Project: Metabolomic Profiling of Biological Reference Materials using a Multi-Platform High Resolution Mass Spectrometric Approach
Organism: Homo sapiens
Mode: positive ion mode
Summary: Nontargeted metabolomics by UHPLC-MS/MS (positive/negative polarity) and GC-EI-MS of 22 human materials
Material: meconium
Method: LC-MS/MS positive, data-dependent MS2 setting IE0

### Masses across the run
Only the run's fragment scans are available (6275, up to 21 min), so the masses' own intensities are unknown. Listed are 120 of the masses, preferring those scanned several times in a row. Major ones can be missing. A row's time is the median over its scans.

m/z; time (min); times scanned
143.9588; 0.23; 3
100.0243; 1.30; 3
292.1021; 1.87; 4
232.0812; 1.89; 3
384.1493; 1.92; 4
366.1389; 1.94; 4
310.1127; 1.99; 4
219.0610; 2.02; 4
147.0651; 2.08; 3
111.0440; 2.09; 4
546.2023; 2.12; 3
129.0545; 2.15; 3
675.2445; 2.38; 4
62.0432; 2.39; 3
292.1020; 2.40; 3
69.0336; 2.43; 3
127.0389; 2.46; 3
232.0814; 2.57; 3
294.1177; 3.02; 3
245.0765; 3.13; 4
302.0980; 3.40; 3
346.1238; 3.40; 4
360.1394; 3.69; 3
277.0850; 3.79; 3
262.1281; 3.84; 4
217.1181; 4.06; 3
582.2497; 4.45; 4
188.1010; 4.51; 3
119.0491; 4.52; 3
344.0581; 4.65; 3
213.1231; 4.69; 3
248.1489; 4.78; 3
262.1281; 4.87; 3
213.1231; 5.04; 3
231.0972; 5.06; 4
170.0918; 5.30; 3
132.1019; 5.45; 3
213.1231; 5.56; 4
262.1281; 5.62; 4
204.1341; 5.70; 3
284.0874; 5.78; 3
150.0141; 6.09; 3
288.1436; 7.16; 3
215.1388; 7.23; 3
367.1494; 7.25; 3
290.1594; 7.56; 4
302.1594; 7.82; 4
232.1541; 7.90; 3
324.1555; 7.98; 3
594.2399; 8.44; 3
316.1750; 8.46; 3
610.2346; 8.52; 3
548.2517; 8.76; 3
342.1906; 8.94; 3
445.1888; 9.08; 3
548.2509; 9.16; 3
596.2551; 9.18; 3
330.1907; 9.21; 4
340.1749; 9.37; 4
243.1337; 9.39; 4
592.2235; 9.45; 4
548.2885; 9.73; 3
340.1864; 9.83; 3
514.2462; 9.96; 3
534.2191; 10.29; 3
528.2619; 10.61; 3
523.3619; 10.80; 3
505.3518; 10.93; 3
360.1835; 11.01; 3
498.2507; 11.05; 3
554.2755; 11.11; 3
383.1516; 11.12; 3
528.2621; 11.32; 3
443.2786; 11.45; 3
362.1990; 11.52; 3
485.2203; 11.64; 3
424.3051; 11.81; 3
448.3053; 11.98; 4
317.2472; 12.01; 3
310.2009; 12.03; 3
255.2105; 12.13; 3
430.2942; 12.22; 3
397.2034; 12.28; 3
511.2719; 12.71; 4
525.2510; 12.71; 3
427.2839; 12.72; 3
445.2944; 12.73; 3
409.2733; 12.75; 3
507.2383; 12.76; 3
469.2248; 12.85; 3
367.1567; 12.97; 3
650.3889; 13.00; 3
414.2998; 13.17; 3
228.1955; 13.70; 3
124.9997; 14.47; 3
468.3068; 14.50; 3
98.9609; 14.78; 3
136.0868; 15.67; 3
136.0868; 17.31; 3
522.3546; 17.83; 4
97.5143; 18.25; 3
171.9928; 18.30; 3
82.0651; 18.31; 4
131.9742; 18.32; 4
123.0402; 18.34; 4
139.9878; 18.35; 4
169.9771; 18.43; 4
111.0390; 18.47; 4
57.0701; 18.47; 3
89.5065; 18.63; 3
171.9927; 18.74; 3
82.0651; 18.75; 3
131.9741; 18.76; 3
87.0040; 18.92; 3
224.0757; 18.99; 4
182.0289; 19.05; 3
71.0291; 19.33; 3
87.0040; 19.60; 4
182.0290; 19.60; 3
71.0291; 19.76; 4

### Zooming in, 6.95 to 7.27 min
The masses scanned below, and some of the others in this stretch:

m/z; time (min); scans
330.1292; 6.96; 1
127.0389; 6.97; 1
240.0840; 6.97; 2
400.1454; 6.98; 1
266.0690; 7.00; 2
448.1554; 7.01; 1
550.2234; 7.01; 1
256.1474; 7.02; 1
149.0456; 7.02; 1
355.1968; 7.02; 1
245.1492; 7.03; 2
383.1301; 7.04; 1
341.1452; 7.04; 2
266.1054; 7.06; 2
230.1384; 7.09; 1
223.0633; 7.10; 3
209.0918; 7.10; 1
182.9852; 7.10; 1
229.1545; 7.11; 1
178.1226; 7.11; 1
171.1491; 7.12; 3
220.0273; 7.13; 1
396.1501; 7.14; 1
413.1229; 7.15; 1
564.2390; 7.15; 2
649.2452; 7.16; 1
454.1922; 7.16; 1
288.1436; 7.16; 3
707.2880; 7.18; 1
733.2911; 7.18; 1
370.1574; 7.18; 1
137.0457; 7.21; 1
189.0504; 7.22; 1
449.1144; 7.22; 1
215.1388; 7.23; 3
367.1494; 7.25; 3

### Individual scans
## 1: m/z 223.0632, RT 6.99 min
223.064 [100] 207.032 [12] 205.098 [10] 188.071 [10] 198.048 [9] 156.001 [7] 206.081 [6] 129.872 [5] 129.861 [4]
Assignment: Reads as siloxane background ion. This scan alone may not settle the call. Estimated probability 0.93.

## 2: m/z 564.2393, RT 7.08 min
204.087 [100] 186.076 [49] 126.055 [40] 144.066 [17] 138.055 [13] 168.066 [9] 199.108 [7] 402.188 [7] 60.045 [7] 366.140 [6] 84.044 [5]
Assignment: Likely formula C23H37N3O13 ([M+H]+, ion C23H38N3O13+). Estimated probability 0.94. Likely class: Organooxygen compounds.
Peaks:
  366.140 C14H24NO10+
  204.087 C8H14NO5+
  199.108 C9H15N2O3+
  186.076 C8H12NO4+
  168.066 C8H10NO3+
  144.066 C6H10NO3+
  138.055 C7H8NO2+
  126.055 C6H8NO2+
  84.044 C4H6NO+
  60.045 C2H6NO+

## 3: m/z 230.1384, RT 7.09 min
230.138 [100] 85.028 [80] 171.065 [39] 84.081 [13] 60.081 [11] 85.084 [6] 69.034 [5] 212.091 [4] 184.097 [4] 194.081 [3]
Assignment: Level 3: CAR 4:1 | C11H19NO4 | [M+H]+. Double-bond position and branching are not determined.
Peaks:
  230.138 C11H20NO4+ precursor
  184.097 C9H14NO3+ (loss of C2H6O)
  171.065 C8H11O4+ (loss of C3H9N)
  85.028 C4H5O2+
  84.081 C5H10N+
  69.034 C4H5O+
  60.081 C3H10N+

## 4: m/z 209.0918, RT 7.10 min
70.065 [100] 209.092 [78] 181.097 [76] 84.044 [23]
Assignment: Ion formula C10H13N2O3+; adduct and structure open. Estimated probability 1.00.
Candidates, with the chance of each:
  1,7-diazatricyclo[7.3.0.03,7]dodecane-2,6,8-trione, O=C1C2CCC(=O)N2C(=O)C2CCCN12 as [M+H]+ 21%
  Cyclo(Pro-Glu), O=C(O)CCC1NC(=O)C2CCCN2C1=O as [M+H-H2O]+ 10%
  PyroGlu-Pro, O=C1CCC(C(=O)N2CCCC2C(=O)O)N1 as [M+H-H2O]+ 6%
  none of these 63%
Peaks:
  209.092 C10H13N2O3+ precursor
  181.097 C9H13N2O2+ (loss of CO)
  84.044 C4H6NO+
  70.065 C4H8N+

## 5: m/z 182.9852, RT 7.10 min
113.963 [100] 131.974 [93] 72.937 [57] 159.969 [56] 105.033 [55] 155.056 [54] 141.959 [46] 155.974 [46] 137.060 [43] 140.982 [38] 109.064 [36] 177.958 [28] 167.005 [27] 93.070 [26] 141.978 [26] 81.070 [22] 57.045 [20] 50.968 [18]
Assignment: Reads as inorganic or metal-containing ion. This scan alone may not settle the call. Estimated probability 0.78.

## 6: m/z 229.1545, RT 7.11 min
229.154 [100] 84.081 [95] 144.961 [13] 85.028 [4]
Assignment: Best ion formula, uncertain: C11H21N2O3+. Estimated probability 0.54.
Peaks:
  229.154 C11H21N2O3+ precursor
  85.028 C4H5O2+
  84.081 C5H10N+

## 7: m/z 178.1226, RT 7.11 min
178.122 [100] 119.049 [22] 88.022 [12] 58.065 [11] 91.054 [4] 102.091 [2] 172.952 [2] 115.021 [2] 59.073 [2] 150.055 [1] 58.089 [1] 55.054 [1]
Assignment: Ion formula C11H16NO+; adduct and structure open. Estimated probability 1.00.
Candidates for C11H16NO [M]+, with the chance of each:
  (3-formylphenyl)methyl-trimethylazanium, C[N+](C)(C)Cc1cccc(C=O)c1 34%
  (2-formylphenyl)methyl-trimethylazanium, C[N+](C)(C)Cc1ccccc1C=O 27%
  trimethyl(phenacyl)azanium, C[N+](C)(C)CC(=O)c1ccccc1 16%
  (4-formylphenyl)methyl-trimethylazanium, C[N+](C)(C)Cc1ccc(C=O)cc1 4%
  none of these 19%
Peaks:
  178.122 C11H16NO+ precursor
  119.049 C8H7O+ (loss of C3H9N)
  102.091 C5H12NO+ (loss of C6H4)
  91.054 C7H7+ (loss of C4H9NO)
  58.065 C3H8N+
  55.054 C4H7+

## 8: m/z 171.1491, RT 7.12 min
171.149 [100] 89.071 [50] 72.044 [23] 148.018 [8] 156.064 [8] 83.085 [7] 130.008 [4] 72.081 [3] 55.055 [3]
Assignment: Likely formula C9H18N2O ([M+H]+, ion C9H19N2O+). Estimated probability 0.92.
Candidates for C9H18N2O [M+H]+, with the chance of each:
  3-Cyclohexyl-1,1-dimethylurea, CN(C)C(=O)NC1CCCCC1 37%
  none of these 63%
Peaks:
  171.149 C9H19N2O+ precursor
  89.071 C3H9N2O+ (loss of C6H10)
  83.085 C6H11+ (loss of C3H8N2O)
  72.081 C4H10N+ (loss of C5H9NO)
  72.044 C3H6NO+ (loss of C6H13N)
  55.055 C4H7+

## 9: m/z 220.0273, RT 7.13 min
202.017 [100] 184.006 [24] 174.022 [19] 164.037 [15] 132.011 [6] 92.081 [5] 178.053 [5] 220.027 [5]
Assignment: Ion formula C7H10NO5S+; adduct and structure open. Estimated probability 0.98.
Candidates for C7H9NO5S [M+H]+, with the chance of each:
  O=C(O)CC1SCC(C(=O)O)NC1=O (in silico) 9%
  O=C(O)C=CC(=O)NC(CS)C(=O)O (in silico) 4%
  none of these 87%
Peaks:
  220.027 C7H10NO5S+ precursor
  202.017 C7H8NO4S+ (loss of H2O)
  184.006 C7H6NO3S+ (loss of 2 H2O)
  174.022 C6H8NO3S+ (loss of CH2O2)
  164.037 C5H10NO3S+ (loss of C2O2)
  132.011 C4H6NO2S+ (loss of C3H4O3)

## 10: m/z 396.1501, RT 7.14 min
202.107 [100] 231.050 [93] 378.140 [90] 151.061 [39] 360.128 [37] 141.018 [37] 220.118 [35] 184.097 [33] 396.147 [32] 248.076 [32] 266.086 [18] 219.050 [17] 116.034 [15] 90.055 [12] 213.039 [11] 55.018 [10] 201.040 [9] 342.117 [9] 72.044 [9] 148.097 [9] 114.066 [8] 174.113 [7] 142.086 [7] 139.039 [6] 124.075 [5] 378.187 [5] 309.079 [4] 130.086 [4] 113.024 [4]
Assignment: Likely formula C15H25NO11 ([M+H]+, ion C15H26NO11+). Estimated probability 0.98. Likely class: Organooxygen compounds.
Peaks:
  396.147 C15H26NO11+ precursor
  378.140 C15H24NO10+ (loss of H2O)
  360.128 C15H22NO9+ (loss of 2 H2O)
  342.117 C15H20NO8+ (loss of 3 H2O)
  266.086 C9H16NO8+
  248.076 C9H14NO7+
  231.050 C9H11O7+
  220.118 C9H18NO5+
  219.050 C8H11O7+
  213.039 C9H9O6+
  202.107 C9H16NO4+
  201.040 C8H9O6+
  184.097 C9H14NO3+
  174.113 C8H16NO3+
  148.097 C6H14NO3+
  142.086 C7H12NO2+
  141.018 C6H5O4+
  139.039 C7H7O3+
  130.086 C6H12NO2+
  124.075 C7H10NO+
  116.034 C4H6NO3+
  113.024 C5H5O3+
  90.055 C3H8NO2+
  72.044 C3H6NO+
  55.018 C3H3O+

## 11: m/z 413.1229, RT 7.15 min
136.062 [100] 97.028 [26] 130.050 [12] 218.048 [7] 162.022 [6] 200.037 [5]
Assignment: Likely formula C15H20N6O6S ([M+H]+, ion C15H21N6O6S+). Estimated probability 0.99.
Candidates for C15H20N6O6S [M+H]+, with the chance of each:
  CC(=O)NC(CSCC1OC(n2cnc3c(N)ncnc32)C(O)C1O)C(=O)O (in silico) 22%
  none of these 78%
Peaks:
  218.048 C8H12NO4S+
  200.037 C8H10NO3S+
  162.022 C5H8NO3S+
  136.062 C5H6N5+
  130.050 C5H8NO3+
  97.028 C5H5O2+

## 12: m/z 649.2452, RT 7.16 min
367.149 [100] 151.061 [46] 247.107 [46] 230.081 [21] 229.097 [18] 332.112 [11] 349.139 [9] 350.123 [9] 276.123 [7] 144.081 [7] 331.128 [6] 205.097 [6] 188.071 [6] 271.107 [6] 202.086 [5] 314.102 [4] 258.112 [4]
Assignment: Low-mass fragments fit 151.061 C6H7N4O+, 144.081 C10H10N+.

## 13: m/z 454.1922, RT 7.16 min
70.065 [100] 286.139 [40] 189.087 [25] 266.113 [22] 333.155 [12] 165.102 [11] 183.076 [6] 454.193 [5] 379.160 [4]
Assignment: Tentative formulas, best first: C19H28N5O8+, score 0.30. Low-mass fragments fit 165.102 C9H13N2O+, 70.065 C4H8N+. Possible markers: 70.065 (proline immonium).

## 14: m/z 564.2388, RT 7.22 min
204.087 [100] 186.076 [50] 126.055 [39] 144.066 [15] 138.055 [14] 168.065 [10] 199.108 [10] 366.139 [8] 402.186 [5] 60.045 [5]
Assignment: Likely formula C23H37N3O13 ([M+H]+, ion C23H38N3O13+). Estimated probability 0.94.
Peaks:
  402.186 C17H28N3O8+
  366.139 C14H24NO10+
  204.087 C8H14NO5+
  199.108 C9H15N2O3+
  186.076 C8H12NO4+
  168.065 C8H10NO3+
  144.066 C6H10NO3+
  138.055 C7H8NO2+
  126.055 C6H8NO2+
  60.045 C2H6NO+

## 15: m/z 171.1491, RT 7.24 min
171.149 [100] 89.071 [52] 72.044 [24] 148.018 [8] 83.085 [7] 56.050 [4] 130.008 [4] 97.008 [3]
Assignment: Likely formula C9H18N2O ([M+H]+, ion C9H19N2O+). Estimated probability 0.92.
Candidates for C9H18N2O [M+H]+, with the chance of each:
  3-Cyclohexyl-1,1-dimethylurea, CN(C)C(=O)NC1CCCCC1 37%
  none of these 63%
Peaks:
  171.149 C9H19N2O+ precursor
  89.071 C3H9N2O+ (loss of C6H10)
  83.085 C6H11+ (loss of C3H8N2O)
  72.044 C3H6NO+ (loss of C6H13N)
  56.050 C3H6N+

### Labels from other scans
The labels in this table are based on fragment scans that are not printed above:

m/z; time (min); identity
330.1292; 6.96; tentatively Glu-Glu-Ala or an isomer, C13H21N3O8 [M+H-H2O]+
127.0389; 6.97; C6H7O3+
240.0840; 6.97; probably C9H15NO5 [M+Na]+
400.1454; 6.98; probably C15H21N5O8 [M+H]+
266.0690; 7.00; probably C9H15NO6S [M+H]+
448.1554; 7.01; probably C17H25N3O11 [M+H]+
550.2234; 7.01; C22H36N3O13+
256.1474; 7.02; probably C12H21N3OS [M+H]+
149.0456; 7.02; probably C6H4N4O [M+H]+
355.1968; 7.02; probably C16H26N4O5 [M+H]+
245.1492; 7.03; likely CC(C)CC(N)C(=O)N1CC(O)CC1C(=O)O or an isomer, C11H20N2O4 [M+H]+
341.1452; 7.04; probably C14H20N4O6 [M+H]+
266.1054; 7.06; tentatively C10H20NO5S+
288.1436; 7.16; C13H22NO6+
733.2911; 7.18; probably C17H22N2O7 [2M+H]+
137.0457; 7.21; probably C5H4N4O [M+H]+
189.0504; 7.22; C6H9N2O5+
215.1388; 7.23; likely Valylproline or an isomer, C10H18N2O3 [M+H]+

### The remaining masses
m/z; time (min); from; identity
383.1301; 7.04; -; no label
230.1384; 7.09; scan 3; CAR 4:1, C11H19NO4 [M+H]+
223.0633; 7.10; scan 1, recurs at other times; probably a siloxane background ion (perhaps background, or a peak's tail)
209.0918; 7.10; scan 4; C10H13N2O3+
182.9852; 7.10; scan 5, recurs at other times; probably an inorganic or metal-containing ion (perhaps background, or a peak's tail)
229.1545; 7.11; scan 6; tentatively C11H21N2O3+
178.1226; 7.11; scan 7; C11H16NO+
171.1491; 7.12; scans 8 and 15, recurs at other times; probably C9H18N2O [M+H]+ (perhaps background, or a peak's tail)
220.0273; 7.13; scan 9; C7H10NO5S+
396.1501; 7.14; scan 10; probably C15H25NO11 [M+H]+
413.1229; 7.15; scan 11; probably C15H20N6O6S [M+H]+
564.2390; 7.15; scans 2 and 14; probably C23H37N3O13 [M+H]+
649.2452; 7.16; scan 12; no label
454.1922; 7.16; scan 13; no label
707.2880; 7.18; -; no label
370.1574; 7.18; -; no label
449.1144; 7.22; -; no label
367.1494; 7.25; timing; probably [M+H]+ of the molecule that gives 733.2911 (C17H22N2O7)

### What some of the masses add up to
- At 7.18 min, 2 masses probably come from one molecule, C17H22N2O7: 733.2911 [2M+H]+ and 367.1494 [M+H]+.